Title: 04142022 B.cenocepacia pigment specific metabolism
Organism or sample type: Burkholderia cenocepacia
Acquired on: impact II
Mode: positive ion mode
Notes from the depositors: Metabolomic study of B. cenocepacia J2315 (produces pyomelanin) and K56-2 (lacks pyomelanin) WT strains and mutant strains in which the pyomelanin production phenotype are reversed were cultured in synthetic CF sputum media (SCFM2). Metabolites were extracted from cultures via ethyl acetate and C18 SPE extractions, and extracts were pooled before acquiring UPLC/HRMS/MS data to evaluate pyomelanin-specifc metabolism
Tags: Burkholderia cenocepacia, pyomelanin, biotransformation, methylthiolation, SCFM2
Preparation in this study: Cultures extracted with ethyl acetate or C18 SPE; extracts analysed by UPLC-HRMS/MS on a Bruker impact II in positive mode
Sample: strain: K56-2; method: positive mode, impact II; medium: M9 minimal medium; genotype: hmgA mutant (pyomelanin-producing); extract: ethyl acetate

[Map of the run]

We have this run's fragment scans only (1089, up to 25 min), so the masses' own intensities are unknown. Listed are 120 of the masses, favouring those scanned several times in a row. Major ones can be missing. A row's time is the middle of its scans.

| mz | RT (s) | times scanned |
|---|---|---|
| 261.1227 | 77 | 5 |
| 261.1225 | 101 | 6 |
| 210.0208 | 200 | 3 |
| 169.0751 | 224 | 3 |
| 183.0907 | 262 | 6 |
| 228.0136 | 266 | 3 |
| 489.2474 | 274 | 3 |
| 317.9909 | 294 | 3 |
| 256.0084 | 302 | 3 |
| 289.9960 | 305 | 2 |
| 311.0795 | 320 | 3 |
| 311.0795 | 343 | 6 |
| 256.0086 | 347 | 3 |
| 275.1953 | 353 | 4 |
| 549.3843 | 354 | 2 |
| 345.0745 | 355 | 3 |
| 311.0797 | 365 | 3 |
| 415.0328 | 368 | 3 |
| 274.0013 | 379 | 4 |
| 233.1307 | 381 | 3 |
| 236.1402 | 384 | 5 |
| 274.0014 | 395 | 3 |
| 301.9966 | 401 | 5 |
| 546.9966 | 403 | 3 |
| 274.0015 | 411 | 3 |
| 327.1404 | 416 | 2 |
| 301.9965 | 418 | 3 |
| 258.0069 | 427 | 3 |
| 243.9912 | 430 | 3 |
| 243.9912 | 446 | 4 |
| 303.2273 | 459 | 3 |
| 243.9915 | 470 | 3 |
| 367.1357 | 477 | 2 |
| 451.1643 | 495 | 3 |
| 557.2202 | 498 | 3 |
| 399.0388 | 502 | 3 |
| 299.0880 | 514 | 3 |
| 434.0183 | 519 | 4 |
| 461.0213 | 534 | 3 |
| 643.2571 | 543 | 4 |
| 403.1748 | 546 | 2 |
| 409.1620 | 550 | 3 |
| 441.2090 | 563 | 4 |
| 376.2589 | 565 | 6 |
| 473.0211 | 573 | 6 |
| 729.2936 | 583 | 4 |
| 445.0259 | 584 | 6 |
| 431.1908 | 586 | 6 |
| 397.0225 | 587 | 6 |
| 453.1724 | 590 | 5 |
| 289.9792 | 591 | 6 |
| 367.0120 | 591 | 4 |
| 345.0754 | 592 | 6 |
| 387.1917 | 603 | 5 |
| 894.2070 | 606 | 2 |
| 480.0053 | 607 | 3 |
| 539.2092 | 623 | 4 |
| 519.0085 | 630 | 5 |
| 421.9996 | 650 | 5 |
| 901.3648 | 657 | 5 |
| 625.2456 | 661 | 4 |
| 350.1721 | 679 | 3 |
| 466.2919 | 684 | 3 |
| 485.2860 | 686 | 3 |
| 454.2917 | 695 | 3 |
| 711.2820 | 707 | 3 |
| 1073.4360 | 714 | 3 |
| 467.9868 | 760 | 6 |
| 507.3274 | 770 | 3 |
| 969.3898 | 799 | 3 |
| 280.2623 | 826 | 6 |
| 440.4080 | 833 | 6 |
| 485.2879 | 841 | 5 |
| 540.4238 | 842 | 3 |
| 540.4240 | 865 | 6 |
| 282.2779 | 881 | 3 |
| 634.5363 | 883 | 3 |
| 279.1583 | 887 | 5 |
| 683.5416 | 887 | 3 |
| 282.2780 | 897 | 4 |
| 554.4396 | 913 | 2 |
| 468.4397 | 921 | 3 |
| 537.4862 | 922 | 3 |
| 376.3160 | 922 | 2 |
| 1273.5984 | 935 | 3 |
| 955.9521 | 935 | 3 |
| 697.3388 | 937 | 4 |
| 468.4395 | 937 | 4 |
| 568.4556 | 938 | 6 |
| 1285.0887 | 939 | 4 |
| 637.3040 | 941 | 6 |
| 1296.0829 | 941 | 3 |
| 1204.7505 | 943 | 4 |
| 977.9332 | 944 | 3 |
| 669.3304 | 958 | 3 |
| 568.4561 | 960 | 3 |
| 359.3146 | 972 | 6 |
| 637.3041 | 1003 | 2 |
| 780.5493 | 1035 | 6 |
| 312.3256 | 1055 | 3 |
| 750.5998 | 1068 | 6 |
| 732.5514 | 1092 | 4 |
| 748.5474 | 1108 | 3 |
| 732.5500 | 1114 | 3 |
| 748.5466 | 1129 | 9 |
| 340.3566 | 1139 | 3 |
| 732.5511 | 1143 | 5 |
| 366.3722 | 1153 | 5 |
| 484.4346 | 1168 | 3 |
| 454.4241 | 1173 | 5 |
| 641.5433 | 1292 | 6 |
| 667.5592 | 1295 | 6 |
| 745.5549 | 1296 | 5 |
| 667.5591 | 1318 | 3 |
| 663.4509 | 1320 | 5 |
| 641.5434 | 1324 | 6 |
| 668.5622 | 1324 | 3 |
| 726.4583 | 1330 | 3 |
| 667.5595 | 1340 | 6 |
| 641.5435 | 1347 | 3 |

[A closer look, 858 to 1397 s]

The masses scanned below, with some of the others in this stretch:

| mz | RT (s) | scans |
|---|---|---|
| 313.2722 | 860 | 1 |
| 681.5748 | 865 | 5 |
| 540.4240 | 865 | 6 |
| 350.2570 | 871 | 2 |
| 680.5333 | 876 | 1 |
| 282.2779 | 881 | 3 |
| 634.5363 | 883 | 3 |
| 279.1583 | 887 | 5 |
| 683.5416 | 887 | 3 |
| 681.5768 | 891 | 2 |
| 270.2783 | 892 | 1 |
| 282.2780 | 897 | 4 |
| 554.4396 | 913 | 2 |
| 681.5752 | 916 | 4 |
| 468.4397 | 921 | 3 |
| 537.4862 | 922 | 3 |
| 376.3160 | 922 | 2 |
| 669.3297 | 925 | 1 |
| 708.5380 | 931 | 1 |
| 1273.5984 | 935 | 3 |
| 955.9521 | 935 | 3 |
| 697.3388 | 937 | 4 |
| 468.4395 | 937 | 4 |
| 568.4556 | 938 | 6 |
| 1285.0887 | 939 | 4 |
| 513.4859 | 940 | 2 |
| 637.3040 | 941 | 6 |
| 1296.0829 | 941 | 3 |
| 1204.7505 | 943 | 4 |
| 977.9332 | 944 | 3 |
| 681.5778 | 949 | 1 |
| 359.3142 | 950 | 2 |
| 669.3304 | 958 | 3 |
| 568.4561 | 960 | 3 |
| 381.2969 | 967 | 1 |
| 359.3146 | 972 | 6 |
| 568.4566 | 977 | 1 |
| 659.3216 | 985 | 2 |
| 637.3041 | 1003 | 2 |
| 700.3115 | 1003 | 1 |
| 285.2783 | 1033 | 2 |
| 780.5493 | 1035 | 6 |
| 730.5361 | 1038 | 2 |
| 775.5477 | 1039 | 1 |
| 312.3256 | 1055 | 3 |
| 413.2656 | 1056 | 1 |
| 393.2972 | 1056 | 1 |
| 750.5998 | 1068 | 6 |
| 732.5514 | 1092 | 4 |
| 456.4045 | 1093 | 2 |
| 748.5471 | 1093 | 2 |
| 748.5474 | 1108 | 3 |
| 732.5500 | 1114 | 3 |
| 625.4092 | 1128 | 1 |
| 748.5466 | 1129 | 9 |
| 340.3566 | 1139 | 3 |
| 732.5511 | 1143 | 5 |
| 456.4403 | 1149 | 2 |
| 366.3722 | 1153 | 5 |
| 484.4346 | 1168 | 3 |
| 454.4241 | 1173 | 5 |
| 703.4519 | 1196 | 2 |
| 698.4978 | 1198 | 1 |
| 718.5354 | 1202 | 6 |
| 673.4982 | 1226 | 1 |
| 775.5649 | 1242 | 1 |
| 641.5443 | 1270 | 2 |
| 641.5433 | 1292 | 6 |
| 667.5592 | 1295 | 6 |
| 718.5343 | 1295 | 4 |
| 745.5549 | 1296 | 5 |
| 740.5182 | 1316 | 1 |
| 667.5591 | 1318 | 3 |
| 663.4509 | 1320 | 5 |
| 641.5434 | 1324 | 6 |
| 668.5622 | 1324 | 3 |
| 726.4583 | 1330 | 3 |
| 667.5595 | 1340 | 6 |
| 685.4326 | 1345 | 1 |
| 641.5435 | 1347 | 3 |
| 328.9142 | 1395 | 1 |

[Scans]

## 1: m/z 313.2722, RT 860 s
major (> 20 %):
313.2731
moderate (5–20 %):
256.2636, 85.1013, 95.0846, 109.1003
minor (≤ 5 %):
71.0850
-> Composition C19H37O3+; not identified further. This scan alone may not settle the call.
Annotated peaks: 313.2731 C19H37O3+ precursor; 109.1003 C8H13+; 95.0846 C7H11+; 85.1013 C6H13+; 71.0850 C5H11+

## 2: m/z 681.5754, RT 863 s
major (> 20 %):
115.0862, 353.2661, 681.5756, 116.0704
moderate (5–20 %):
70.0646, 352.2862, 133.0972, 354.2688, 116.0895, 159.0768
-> Tentatively CCCCCCCCCCCCCC(CC(=O)NC(CCCN)C(=O)O)OC(=O)C(O)CCCCCCCCC1CC1CCCCCC or a related isomer (C40H76N2O6, [M+H]+).
Annotated peaks: 681.5756 C40H77N2O6+ precursor; 159.0768 C6H11N2O3+; 133.0972 C5H13N2O2+; 116.0704 C5H10NO2+; 115.0862 C5H11N2O+; 70.0646 C4H8N+
Candidates for C40H76N2O6 [M+H]+, with the chance of each: 0.32 CCCCCCCCCCCCCC(CC(=O)NC(CCCN)C(=O)O)OC(=O)C(O)CCCCCCCCC1CC1CCCCCC; 0.32 CCCCCCCCCCCCCC(CC(=O)NC(CCCN)C(=O)O)OC(=O)CC(O)CCCCCCCC1CC1CCCCCC; 0.36 something else

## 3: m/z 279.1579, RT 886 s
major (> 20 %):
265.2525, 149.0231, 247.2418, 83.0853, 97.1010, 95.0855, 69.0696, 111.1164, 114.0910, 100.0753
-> Ion C16H23O4+, likely [M+H]+ of C16H22O4; structure open.
Annotated peaks: 149.0231 C8H5O3+; 111.1164 C8H15+; 97.1010 C7H13+; 95.0855 C7H11+; 83.0853 C6H11+; 69.0696 C5H9+
Candidates for C16H22O4 [M+H]+, with the chance of each: 0.11 Dibutyl phthalate, CCCCOC(=O)c1ccccc1C(=O)OCCCC; 0.06 Diisobutyl phthalate, CC(C)COC(=O)c1ccccc1C(=O)OCC(C)C; 0.83 something else

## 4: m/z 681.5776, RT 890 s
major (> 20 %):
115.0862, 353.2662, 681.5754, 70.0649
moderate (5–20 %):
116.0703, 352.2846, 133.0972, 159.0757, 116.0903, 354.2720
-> Tentatively CCCCCCCCCCCCCC(CC(=O)NC(CCCN)C(=O)O)OC(=O)C(O)CCCCCCCCC1CC1CCCCCC or a related isomer (C40H76N2O6, [M+H]+).
Annotated peaks: 681.5754 C40H77N2O6+ precursor; 352.2846 C21H38NO3+; 159.0757 C6H11N2O3+; 133.0972 C5H13N2O2+; 116.0703 C5H10NO2+; 115.0862 C5H11N2O+; 70.0649 C4H8N+
Candidates for C40H76N2O6 [M+H]+, with the chance of each: 0.32 CCCCCCCCCCCCCC(CC(=O)NC(CCCN)C(=O)O)OC(=O)C(O)CCCCCCCCC1CC1CCCCCC; 0.32 CCCCCCCCCCCCCC(CC(=O)NC(CCCN)C(=O)O)OC(=O)CC(O)CCCCCCCC1CC1CCCCCC; 0.36 something else

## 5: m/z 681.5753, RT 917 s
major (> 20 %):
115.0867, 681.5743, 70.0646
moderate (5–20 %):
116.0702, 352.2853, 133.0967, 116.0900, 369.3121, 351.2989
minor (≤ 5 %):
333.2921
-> Tentatively CCCCCCCCCCCCCC(CC(=O)NC(CCCN)C(=O)O)OC(=O)CC(O)CCCCCCCC1CC1CCCCCC or a related isomer (C40H76N2O6, [M+H]+). Class: Carboxylic acids and derivatives.
Annotated peaks: 681.5743 C40H77N2O6+ precursor; 352.2853 C21H38NO3+; 351.2989 C21H39N2O2+; 133.0967 C5H13N2O2+; 116.0702 C5H10NO2+; 115.0867 C5H11N2O+; 70.0646 C4H8N+

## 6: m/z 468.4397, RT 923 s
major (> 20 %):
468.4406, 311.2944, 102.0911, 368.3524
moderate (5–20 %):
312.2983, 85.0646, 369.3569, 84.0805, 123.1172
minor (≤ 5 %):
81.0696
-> Tentatively CCCCCCCCCCCCCCCCCC(=O)OCCN1C(C)(C)CC(O)CC1(C)C or a related isomer (C29H57NO3, [M+H]+). Class: Fatty Acyls.
Annotated peaks: 468.4406 C29H58NO3+ precursor; 368.3524 C23H46NO2+; 311.2944 C20H39O2+; 123.1172 C9H15+; 102.0911 C5H12NO+; 85.0646 C5H9O+; 84.0805 C5H10N+; 81.0696 C6H9+

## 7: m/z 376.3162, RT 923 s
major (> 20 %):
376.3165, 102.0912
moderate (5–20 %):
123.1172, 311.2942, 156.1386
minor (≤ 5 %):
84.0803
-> Tentative composition C22H43NNaO2+. Another ion of the same compound would help confirm this.
Annotated peaks: 376.3165 C22H43NNaO2+ precursor; 311.2942 C20H39O2+ (C2H4NNa lost); 156.1386 C9H18NO+; 123.1172 C9H15+; 102.0912 C5H12NO+; 84.0803 C5H10N+

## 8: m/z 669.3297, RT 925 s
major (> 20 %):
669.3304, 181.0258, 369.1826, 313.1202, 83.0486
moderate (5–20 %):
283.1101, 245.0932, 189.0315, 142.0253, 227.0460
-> Tentative composition C34H55O9P2+.
Annotated peaks: 669.3304 C34H55O9P2+ precursor; 369.1826 C19H30O5P+; 245.0932 C11H18O4P+; 227.0460 C10H12O4P+; 181.0258 C5H10O5P+; 142.0253 C6H6O4+•; 83.0486 C5H7O+

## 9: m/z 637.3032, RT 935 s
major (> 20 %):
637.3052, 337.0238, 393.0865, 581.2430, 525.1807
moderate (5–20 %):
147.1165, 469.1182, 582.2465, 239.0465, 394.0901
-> Tentative composition C33H51O8P2+.
Annotated peaks: 637.3052 C33H51O8P2+ precursor; 581.2430 C29H43O8P2+ (C4H8 lost); 525.1807 C25H35O8P2+; 469.1182 C21H27O8P2+; 393.0865 C15H23O8P2+; 239.0465 C11H12O4P+; 147.1165 C11H15+
Candidates for C33H50O8P2 [M+H]+, with the chance of each: 0.47 CC(C)(C)c1ccc(OP2(=O)OCC3(CO2)COP(=O)(Oc2ccc(C(C)(C)C)cc2C(C)(C)C)OC3)c(C(C)(C)C)c1; 0.53 something else

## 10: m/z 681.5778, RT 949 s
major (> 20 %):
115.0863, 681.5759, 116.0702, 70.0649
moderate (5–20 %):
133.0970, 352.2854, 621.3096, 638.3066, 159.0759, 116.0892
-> Tentatively CCCCCCCCCCCCCC(CC(=O)NC(CCCN)C(=O)O)OC(=O)CC(O)CCCCCCCC1CC1CCCCCC or a related isomer (C40H76N2O6, [M+H]+). Class: Carboxylic acids and derivatives.
Annotated peaks: 681.5759 C40H77N2O6+ precursor; 352.2854 C21H38NO3+; 159.0759 C6H11N2O3+; 133.0970 C5H13N2O2+; 116.0702 C5H10NO2+; 115.0863 C5H11N2O+; 70.0649 C4H8N+

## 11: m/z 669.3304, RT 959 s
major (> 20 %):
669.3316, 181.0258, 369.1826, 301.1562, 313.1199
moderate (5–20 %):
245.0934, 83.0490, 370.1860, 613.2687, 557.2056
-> Tentative composition C34H55O9P2+.
Annotated peaks: 669.3316 C34H55O9P2+ precursor; 613.2687 C30H47O9P2+ (C4H8 lost); 557.2056 C26H39O9P2+; 369.1826 C19H30O5P+; 245.0934 C11H18O4P+; 181.0258 C5H10O5P+; 83.0490 C5H7O+

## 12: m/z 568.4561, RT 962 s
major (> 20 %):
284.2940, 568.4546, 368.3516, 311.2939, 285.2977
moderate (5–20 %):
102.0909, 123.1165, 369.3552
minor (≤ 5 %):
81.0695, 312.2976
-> Ion C33H62NO6+, likely [M+H]+ of C33H61NO6; structure open. Class: Fatty Acyls. This scan alone may not settle the call.
Annotated peaks: 568.4546 C33H62NO6+ precursor; 368.3516 C23H46NO2+; 311.2939 C20H39O2+; 284.2940 C18H38NO+; 123.1165 C9H15+; 102.0909 C5H12NO+; 81.0695 C6H9+
Candidates for C33H61NO6 [M+H]+, with the chance of each: 0.20 CCCCCCCCCCCCCCCCCC(=O)OCCN1C(C)(C)CC(OC(=O)CCC(=O)O)CC1(C)C (in silico); 0.80 something else

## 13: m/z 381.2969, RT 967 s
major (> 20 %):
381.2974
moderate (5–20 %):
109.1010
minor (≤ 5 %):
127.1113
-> Likely the lipid MG 18:0 (C21H42O4, [M+Na]+). Another ion of the same compound would help confirm this.
Annotated peaks: 381.2974 C21H42NaO4+ precursor; 127.1113 C8H15O+; 109.1010 C8H13+

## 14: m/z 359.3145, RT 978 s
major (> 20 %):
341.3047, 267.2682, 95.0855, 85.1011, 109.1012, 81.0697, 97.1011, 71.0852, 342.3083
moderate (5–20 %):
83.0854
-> Appears at about the same time as scan 13, and together they fit one molecule, C21H42O4, as [M+Na]+ there and [M+H]+ here. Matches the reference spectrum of MG 18:0: C21H42O4, ion [M+H]+. Branching and the place of the chain on the backbone are not determined. (monoacylglycerol).
Annotated peaks: 341.3047 C21H41O3+ (H2O lost); 267.2682 C18H35O+ (C3H8O3 lost); 109.1012 C8H13+; 97.1011 C7H13+; 95.0855 C7H11+; 85.1011 C6H13+; 83.0854 C6H11+; 81.0697 C6H9+; 71.0852 C5H11+

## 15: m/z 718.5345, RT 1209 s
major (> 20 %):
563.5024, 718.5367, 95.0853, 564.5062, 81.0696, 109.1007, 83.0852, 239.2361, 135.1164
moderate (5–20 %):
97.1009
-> Likely the lipid PE 34:1 (C39H76NO8P, [M+H]+).
Annotated peaks: 718.5367 C39H77NO8P+ precursor; 563.5024 C36H67O4+; 239.2361 C16H31O+; 135.1164 C10H15+; 109.1007 C8H13+; 97.1009 C7H13+; 95.0853 C7H11+; 83.0852 C6H11+; 81.0696 C6H9+

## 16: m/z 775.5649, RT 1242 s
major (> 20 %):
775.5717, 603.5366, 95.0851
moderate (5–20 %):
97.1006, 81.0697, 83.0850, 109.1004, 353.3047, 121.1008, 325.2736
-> Fragments with one fitting formula: 121.1008 C9H13+, 109.1004 C8H13+, 97.1006 C7H13+, 95.0851 C7H11+, 83.0850 C6H11+, 81.0697 C6H9+.

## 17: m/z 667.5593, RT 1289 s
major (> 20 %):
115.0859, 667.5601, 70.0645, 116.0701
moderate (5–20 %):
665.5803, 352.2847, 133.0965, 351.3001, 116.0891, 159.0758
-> Ion C39H75N2O6+, likely [M+H]+ of C39H74N2O6; structure open. Class: Carboxylic acids and derivatives.
Annotated peaks: 667.5601 C39H75N2O6+ precursor; 352.2847 C21H38NO3+; 351.3001 C21H39N2O2+; 159.0758 C6H11N2O3+; 133.0965 C5H13N2O2+; 116.0701 C5H10NO2+; 115.0859 C5H11N2O+; 70.0645 C4H8N+
Candidates for C39H74N2O6 [M+H]+, with the chance of each: 0.11 CCCCCCC=CCCCCCCCC(O)CC(=O)OC(CCCCCCCCCCCCC)CC(=O)NC(CCCN)C(=O)O (in silico); 0.89 something else

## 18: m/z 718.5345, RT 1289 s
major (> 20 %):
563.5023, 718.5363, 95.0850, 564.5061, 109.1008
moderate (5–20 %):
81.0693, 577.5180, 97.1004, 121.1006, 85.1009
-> Likely the lipid PE 34:1 (C39H76NO8P, [M+H]+).
Annotated peaks: 718.5363 C39H77NO8P+ precursor; 577.5180 C37H69O4+; 563.5023 C36H67O4+; 121.1006 C9H13+; 109.1008 C8H13+; 97.1004 C7H13+; 95.0850 C7H11+; 85.1009 C6H13+; 81.0693 C6H9+

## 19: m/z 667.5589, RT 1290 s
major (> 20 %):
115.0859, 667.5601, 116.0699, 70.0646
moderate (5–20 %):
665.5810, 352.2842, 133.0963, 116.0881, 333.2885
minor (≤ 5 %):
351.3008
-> Ion C39H75N2O6+, likely [M+H]+ of C39H74N2O6; structure open. Class: Carboxylic acids and derivatives.
Annotated peaks: 667.5601 C39H75N2O6+ precursor; 352.2842 C21H38NO3+; 351.3008 C21H39N2O2+; 333.2885 C21H37N2O+; 133.0963 C5H13N2O2+; 116.0699 C5H10NO2+; 115.0859 C5H11N2O+; 70.0646 C4H8N+
Candidates for C39H74N2O6 [M+H]+, with the chance of each: 0.11 CCCCCCC=CCCCCCCCC(O)CC(=O)OC(CCCCCCCCCCCCC)CC(=O)NC(CCCN)C(=O)O (in silico); 0.89 something else

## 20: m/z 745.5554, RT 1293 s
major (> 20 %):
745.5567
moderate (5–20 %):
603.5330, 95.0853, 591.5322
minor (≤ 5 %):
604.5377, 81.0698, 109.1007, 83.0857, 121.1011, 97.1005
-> Fragments with one fitting formula: 121.1011 C9H13+, 109.1007 C8H13+, 97.1005 C7H13+, 95.0853 C7H11+, 83.0857 C6H11+, 81.0698 C6H9+. Formula candidates: C45H77O8+ 0.17.

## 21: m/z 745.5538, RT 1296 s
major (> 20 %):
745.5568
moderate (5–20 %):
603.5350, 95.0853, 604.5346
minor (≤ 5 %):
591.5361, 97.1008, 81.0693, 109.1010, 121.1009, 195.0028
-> Precursor loses C2H8NO4P to 604.5346. Fragments with one fitting formula: 121.1009 C9H13+, 109.1010 C8H13+, 97.1008 C7H13+, 95.0853 C7H11+, 81.0693 C6H9+.

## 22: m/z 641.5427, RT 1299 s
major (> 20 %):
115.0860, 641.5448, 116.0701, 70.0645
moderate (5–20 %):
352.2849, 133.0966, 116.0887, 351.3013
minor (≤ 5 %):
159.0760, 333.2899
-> Ion C37H73N2O6+, likely [M+H]+ of C37H72N2O6; structure open. Class: Carboxylic acids and derivatives.
Annotated peaks: 641.5448 C37H73N2O6+ precursor; 352.2849 C21H38NO3+; 333.2899 C21H37N2O+; 159.0760 C6H11N2O3+; 133.0966 C5H13N2O2+; 116.0701 C5H10NO2+; 115.0860 C5H11N2O+; 70.0645 C4H8N+

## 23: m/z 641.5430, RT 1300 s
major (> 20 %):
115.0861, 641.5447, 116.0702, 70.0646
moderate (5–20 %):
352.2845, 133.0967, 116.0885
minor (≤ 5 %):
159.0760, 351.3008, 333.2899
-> Ion C37H73N2O6+, likely [M+H]+ of C37H72N2O6; structure open. Class: Carboxylic acids and derivatives.
Annotated peaks: 641.5447 C37H73N2O6+ precursor; 352.2845 C21H38NO3+; 351.3008 C21H39N2O2+; 333.2899 C21H37N2O+; 159.0760 C6H11N2O3+; 133.0967 C5H13N2O2+; 116.0702 C5H10NO2+; 115.0861 C5H11N2O+; 70.0646 C4H8N+

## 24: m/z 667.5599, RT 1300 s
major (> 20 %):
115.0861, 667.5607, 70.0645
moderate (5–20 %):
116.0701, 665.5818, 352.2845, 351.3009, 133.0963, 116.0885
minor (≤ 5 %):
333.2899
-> Ion C39H75N2O6+, likely [M+H]+ of C39H74N2O6; structure open. Class: Carboxylic acids and derivatives.
Annotated peaks: 667.5607 C39H75N2O6+ precursor; 352.2845 C21H38NO3+; 333.2899 C21H37N2O+; 133.0963 C5H13N2O2+; 116.0701 C5H10NO2+; 115.0861 C5H11N2O+; 70.0645 C4H8N+
Candidates for C39H74N2O6 [M+H]+, with the chance of each: 0.11 CCCCCCC=CCCCCCCCC(O)CC(=O)OC(CCCCCCCCCCCCC)CC(=O)NC(CCCN)C(=O)O (in silico); 0.89 something else

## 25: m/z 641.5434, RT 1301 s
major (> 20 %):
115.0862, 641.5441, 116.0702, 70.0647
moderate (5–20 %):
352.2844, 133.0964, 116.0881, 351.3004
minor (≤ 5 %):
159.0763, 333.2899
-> Ion C37H73N2O6+, likely [M+H]+ of C37H72N2O6; structure open. Class: Carboxylic acids and derivatives.
Annotated peaks: 641.5441 C37H73N2O6+ precursor; 352.2844 C21H38NO3+; 351.3004 C21H39N2O2+; 159.0763 C6H11N2O3+; 133.0964 C5H13N2O2+; 116.0702 C5H10NO2+; 115.0862 C5H11N2O+; 70.0647 C4H8N+

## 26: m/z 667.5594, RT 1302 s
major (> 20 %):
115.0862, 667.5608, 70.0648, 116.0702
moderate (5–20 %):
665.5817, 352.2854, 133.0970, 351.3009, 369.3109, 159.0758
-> Ion C39H75N2O6+, likely [M+H]+ of C39H74N2O6; structure open. Class: Carboxylic acids and derivatives.
Annotated peaks: 667.5608 C39H75N2O6+ precursor; 369.3109 C21H41N2O3+; 352.2854 C21H38NO3+; 159.0758 C6H11N2O3+; 133.0970 C5H13N2O2+; 116.0702 C5H10NO2+; 115.0862 C5H11N2O+; 70.0648 C4H8N+
Candidates for C39H74N2O6 [M+H]+, with the chance of each: 0.11 CCCCCCC=CCCCCCCCC(O)CC(=O)OC(CCCCCCCCCCCCC)CC(=O)NC(CCCN)C(=O)O (in silico); 0.89 something else

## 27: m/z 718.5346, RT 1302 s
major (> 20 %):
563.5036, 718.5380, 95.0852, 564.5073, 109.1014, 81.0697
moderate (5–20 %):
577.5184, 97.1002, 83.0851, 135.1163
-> Likely the lipid PE 34:1 (C39H76NO8P, [M+H]+).
Annotated peaks: 718.5380 C39H77NO8P+ precursor; 577.5184 C37H69O4+; 563.5036 C36H67O4+; 135.1163 C10H15+; 109.1014 C8H13+; 97.1002 C7H13+; 95.0852 C7H11+; 83.0851 C6H11+; 81.0697 C6H9+

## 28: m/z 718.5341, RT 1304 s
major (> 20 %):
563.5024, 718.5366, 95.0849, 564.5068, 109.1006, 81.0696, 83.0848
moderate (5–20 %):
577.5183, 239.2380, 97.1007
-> Likely the lipid PE 34:1 (C39H76NO8P, [M+H]+).
Annotated peaks: 718.5366 C39H77NO8P+ precursor; 577.5183 C37H69O4+; 563.5024 C36H67O4+; 239.2380 C16H31O+; 109.1006 C8H13+; 97.1007 C7H13+; 95.0849 C7H11+; 83.0848 C6H11+; 81.0696 C6H9+

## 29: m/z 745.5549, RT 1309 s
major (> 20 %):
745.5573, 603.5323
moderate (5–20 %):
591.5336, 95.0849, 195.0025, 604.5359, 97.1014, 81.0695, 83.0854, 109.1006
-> Fragments with one fitting formula: 109.1006 C8H13+, 97.1014 C7H13+, 95.0849 C7H11+, 83.0854 C6H11+, 81.0695 C6H9+.

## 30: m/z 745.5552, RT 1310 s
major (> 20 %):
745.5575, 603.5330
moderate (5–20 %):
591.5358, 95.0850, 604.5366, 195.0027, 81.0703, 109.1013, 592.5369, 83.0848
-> Fragments with one fitting formula: 109.1013 C8H13+, 95.0850 C7H11+, 83.0848 C6H11+, 81.0703 C6H9+.

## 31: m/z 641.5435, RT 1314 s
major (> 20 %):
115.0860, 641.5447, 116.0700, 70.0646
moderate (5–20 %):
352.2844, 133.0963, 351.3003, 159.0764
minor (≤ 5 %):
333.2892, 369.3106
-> Ion C37H73N2O6+, likely [M+H]+ of C37H72N2O6; structure open. Class: Carboxylic acids and derivatives.
Annotated peaks: 641.5447 C37H73N2O6+ precursor; 369.3106 C21H41N2O3+; 352.2844 C21H38NO3+; 351.3003 C21H39N2O2+; 333.2892 C21H37N2O+; 159.0764 C6H11N2O3+; 133.0963 C5H13N2O2+; 116.0700 C5H10NO2+; 115.0860 C5H11N2O+; 70.0646 C4H8N+

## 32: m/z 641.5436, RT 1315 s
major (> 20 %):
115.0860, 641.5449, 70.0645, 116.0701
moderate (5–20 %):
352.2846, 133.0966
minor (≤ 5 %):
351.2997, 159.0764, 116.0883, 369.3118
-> Ion C37H73N2O6+, likely [M+H]+ of C37H72N2O6; structure open. Class: Carboxylic acids and derivatives.
Annotated peaks: 641.5449 C37H73N2O6+ precursor; 352.2846 C21H38NO3+; 351.2997 C21H39N2O2+; 159.0764 C6H11N2O3+; 133.0966 C5H13N2O2+; 116.0701 C5H10NO2+; 115.0860 C5H11N2O+; 70.0645 C4H8N+

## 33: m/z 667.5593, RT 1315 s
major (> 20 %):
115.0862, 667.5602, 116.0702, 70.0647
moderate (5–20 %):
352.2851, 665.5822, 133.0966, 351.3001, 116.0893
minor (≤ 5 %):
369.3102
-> Ion C39H75N2O6+, likely [M+H]+ of C39H74N2O6; structure open. Class: Carboxylic acids and derivatives.
Annotated peaks: 667.5602 C39H75N2O6+ precursor; 369.3102 C21H41N2O3+; 352.2851 C21H38NO3+; 351.3001 C21H39N2O2+; 133.0966 C5H13N2O2+; 116.0702 C5H10NO2+; 115.0862 C5H11N2O+; 70.0647 C4H8N+
Candidates for C39H74N2O6 [M+H]+, with the chance of each: 0.11 CCCCCCC=CCCCCCCCC(O)CC(=O)OC(CCCCCCCCCCCCC)CC(=O)NC(CCCN)C(=O)O (in silico); 0.89 something else

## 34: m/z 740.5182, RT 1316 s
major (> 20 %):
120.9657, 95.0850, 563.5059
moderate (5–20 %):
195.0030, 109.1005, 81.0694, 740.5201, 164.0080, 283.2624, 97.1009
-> Composition C39H76NNaO8P+; not identified further. Class: Glycerophospholipids.
Annotated peaks: 740.5201 C39H76NNaO8P+ precursor; 563.5059 C36H67O4+; 283.2624 C18H35O2+; 195.0030 C3H9NaO6P+; 164.0080 C2H8NNaO4P+; 109.1005 C8H13+; 97.1009 C7H13+; 95.0850 C7H11+; 81.0694 C6H9+

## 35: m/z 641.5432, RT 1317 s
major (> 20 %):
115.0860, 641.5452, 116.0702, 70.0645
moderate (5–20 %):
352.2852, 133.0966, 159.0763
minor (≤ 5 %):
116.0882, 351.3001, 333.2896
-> Ion C37H73N2O6+, likely [M+H]+ of C37H72N2O6; structure open. Class: Carboxylic acids and derivatives.
Annotated peaks: 641.5452 C37H73N2O6+ precursor; 352.2852 C21H38NO3+; 351.3001 C21H39N2O2+; 159.0763 C6H11N2O3+; 133.0966 C5H13N2O2+; 116.0702 C5H10NO2+; 115.0860 C5H11N2O+; 70.0645 C4H8N+

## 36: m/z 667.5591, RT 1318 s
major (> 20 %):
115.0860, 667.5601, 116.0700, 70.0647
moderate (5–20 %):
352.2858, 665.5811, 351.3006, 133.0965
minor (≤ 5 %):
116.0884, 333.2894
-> Ion C39H75N2O6+, likely [M+H]+ of C39H74N2O6; structure open. Class: Carboxylic acids and derivatives.
Annotated peaks: 667.5601 C39H75N2O6+ precursor; 351.3006 C21H39N2O2+; 333.2894 C21H37N2O+; 133.0965 C5H13N2O2+; 116.0700 C5H10NO2+; 115.0860 C5H11N2O+; 70.0647 C4H8N+
Candidates for C39H74N2O6 [M+H]+, with the chance of each: 0.11 CCCCCCC=CCCCCCCCC(O)CC(=O)OC(CCCCCCCCCCCCC)CC(=O)NC(CCCN)C(=O)O (in silico); 0.89 something else

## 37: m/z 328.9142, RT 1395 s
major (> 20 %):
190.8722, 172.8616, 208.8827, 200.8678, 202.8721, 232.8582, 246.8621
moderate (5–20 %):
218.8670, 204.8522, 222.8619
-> Reads as inorganic or metal-containing ion.

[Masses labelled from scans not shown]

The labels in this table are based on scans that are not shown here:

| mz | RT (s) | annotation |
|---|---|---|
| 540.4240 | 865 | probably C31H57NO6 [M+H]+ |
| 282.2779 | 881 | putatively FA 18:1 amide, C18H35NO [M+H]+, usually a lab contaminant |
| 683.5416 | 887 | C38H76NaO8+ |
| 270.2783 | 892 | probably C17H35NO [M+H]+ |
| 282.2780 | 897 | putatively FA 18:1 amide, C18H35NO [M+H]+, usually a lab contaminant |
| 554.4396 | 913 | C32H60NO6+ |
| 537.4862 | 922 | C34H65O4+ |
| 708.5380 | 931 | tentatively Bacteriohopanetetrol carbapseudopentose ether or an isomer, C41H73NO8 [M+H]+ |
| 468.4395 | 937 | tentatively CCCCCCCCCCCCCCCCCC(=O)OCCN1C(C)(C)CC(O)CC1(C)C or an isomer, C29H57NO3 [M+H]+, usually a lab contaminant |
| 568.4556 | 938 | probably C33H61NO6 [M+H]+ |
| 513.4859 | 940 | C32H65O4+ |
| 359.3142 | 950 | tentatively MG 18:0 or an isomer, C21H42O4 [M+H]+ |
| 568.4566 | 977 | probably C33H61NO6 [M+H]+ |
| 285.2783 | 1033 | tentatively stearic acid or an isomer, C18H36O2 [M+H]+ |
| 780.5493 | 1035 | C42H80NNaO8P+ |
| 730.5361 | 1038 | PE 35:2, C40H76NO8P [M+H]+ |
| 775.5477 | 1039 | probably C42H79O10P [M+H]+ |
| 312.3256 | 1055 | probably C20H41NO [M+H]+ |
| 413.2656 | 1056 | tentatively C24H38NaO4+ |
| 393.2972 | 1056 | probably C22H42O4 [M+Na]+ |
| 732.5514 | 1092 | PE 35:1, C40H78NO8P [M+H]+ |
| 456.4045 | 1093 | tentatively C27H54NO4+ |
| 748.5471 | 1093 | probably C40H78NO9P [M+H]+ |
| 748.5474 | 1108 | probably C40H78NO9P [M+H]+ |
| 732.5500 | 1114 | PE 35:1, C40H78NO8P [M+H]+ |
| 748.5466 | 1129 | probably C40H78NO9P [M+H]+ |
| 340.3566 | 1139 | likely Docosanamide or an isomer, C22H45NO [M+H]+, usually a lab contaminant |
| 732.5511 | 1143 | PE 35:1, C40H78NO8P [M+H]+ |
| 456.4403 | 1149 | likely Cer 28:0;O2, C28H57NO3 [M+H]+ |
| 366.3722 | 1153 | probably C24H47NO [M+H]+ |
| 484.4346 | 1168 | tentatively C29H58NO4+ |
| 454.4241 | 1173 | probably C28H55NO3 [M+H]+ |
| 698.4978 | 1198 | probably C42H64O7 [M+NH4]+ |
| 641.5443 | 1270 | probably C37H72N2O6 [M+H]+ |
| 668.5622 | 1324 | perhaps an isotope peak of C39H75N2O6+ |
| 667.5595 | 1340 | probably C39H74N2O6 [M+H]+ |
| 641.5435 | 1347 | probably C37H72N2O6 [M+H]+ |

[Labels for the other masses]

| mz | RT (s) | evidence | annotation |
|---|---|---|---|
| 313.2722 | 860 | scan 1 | probably C19H37O3+ |
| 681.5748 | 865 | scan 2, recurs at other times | tentatively CCCCCCCCCCCCCC(CC(=O)NC(CCCN)C(=O)O)OC(=O)C(O)CCCCCCCCC1CC1CCCCCC or an isomer, C40H76N2O6 [M+H]+ (perhaps background, or a peak's tail) |
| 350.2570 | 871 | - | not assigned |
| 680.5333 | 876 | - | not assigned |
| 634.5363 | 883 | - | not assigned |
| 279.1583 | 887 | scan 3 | probably C16H22O4 [M+H]+ |
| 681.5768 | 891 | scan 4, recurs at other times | tentatively CCCCCCCCCCCCCC(CC(=O)NC(CCCN)C(=O)O)OC(=O)C(O)CCCCCCCCC1CC1CCCCCC or an isomer, C40H76N2O6 [M+H]+ (perhaps background, or a peak's tail) |
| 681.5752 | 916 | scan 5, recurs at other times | tentatively CCCCCCCCCCCCCC(CC(=O)NC(CCCN)C(=O)O)OC(=O)CC(O)CCCCCCCC1CC1CCCCCC or an isomer, C40H76N2O6 [M+H]+ (perhaps background, or a peak's tail) |
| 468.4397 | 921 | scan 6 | tentatively CCCCCCCCCCCCCCCCCC(=O)OCCN1C(C)(C)CC(O)CC1(C)C or an isomer, C29H57NO3 [M+H]+, usually a lab contaminant |
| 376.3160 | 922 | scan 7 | tentatively C22H43NNaO2+ |
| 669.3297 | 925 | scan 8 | tentatively C34H55O9P2+ |
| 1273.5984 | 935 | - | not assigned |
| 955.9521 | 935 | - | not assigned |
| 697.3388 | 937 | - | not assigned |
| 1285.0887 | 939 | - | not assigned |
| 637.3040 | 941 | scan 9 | tentatively C33H51O8P2+ |
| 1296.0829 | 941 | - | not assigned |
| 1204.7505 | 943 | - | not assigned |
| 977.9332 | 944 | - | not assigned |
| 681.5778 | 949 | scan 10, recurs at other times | tentatively CCCCCCCCCCCCCC(CC(=O)NC(CCCN)C(=O)O)OC(=O)CC(O)CCCCCCCC1CC1CCCCCC or an isomer, C40H76N2O6 [M+H]+ (perhaps background, or a peak's tail) |
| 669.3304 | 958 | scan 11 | tentatively C34H55O9P2+ |
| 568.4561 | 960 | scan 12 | probably C33H61NO6 [M+H]+ |
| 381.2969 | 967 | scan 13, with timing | probably [M+Na]+ of the molecule that gives 359.3146 (putatively MG 18:0) |
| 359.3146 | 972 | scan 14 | putatively MG 18:0, C21H42O4 [M+H]+ |
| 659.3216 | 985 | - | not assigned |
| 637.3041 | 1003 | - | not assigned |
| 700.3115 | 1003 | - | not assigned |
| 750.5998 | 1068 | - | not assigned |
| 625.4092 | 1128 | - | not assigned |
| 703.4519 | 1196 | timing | probably [M+Na]+ of the molecule that gives 698.4978 (C42H64O7) |
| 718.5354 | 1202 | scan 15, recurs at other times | likely PE 34:1, C39H76NO8P [M+H]+ (perhaps background, or a peak's tail) |
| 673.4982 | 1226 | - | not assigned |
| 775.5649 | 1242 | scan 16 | not assigned |
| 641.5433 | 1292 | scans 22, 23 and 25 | probably C37H72N2O6 [M+H]+ |
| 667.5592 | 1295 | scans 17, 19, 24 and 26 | probably C39H74N2O6 [M+H]+ |
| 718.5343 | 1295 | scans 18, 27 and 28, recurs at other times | likely PE 34:1, C39H76NO8P [M+H]+ (perhaps background, or a peak's tail) |
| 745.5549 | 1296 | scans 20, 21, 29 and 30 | not assigned |
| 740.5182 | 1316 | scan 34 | C39H76NNaO8P+ |
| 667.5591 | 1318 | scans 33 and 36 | probably C39H74N2O6 [M+H]+ |
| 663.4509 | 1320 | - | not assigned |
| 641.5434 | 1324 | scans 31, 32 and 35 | probably C37H72N2O6 [M+H]+ |
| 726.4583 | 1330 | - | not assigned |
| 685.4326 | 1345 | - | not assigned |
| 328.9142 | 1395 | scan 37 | probably an inorganic or metal-containing ion |

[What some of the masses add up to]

- At 972 s, 2 masses probably come from one molecule, putatively MG 18:0 (C21H42O4): 359.3146 [M+H]+ and 381.2969 [M+Na]+.
- At 1198 s, 2 masses probably come from one molecule, C42H64O7: 698.4978 [M+NH4]+ and 703.4519 [M+Na]+.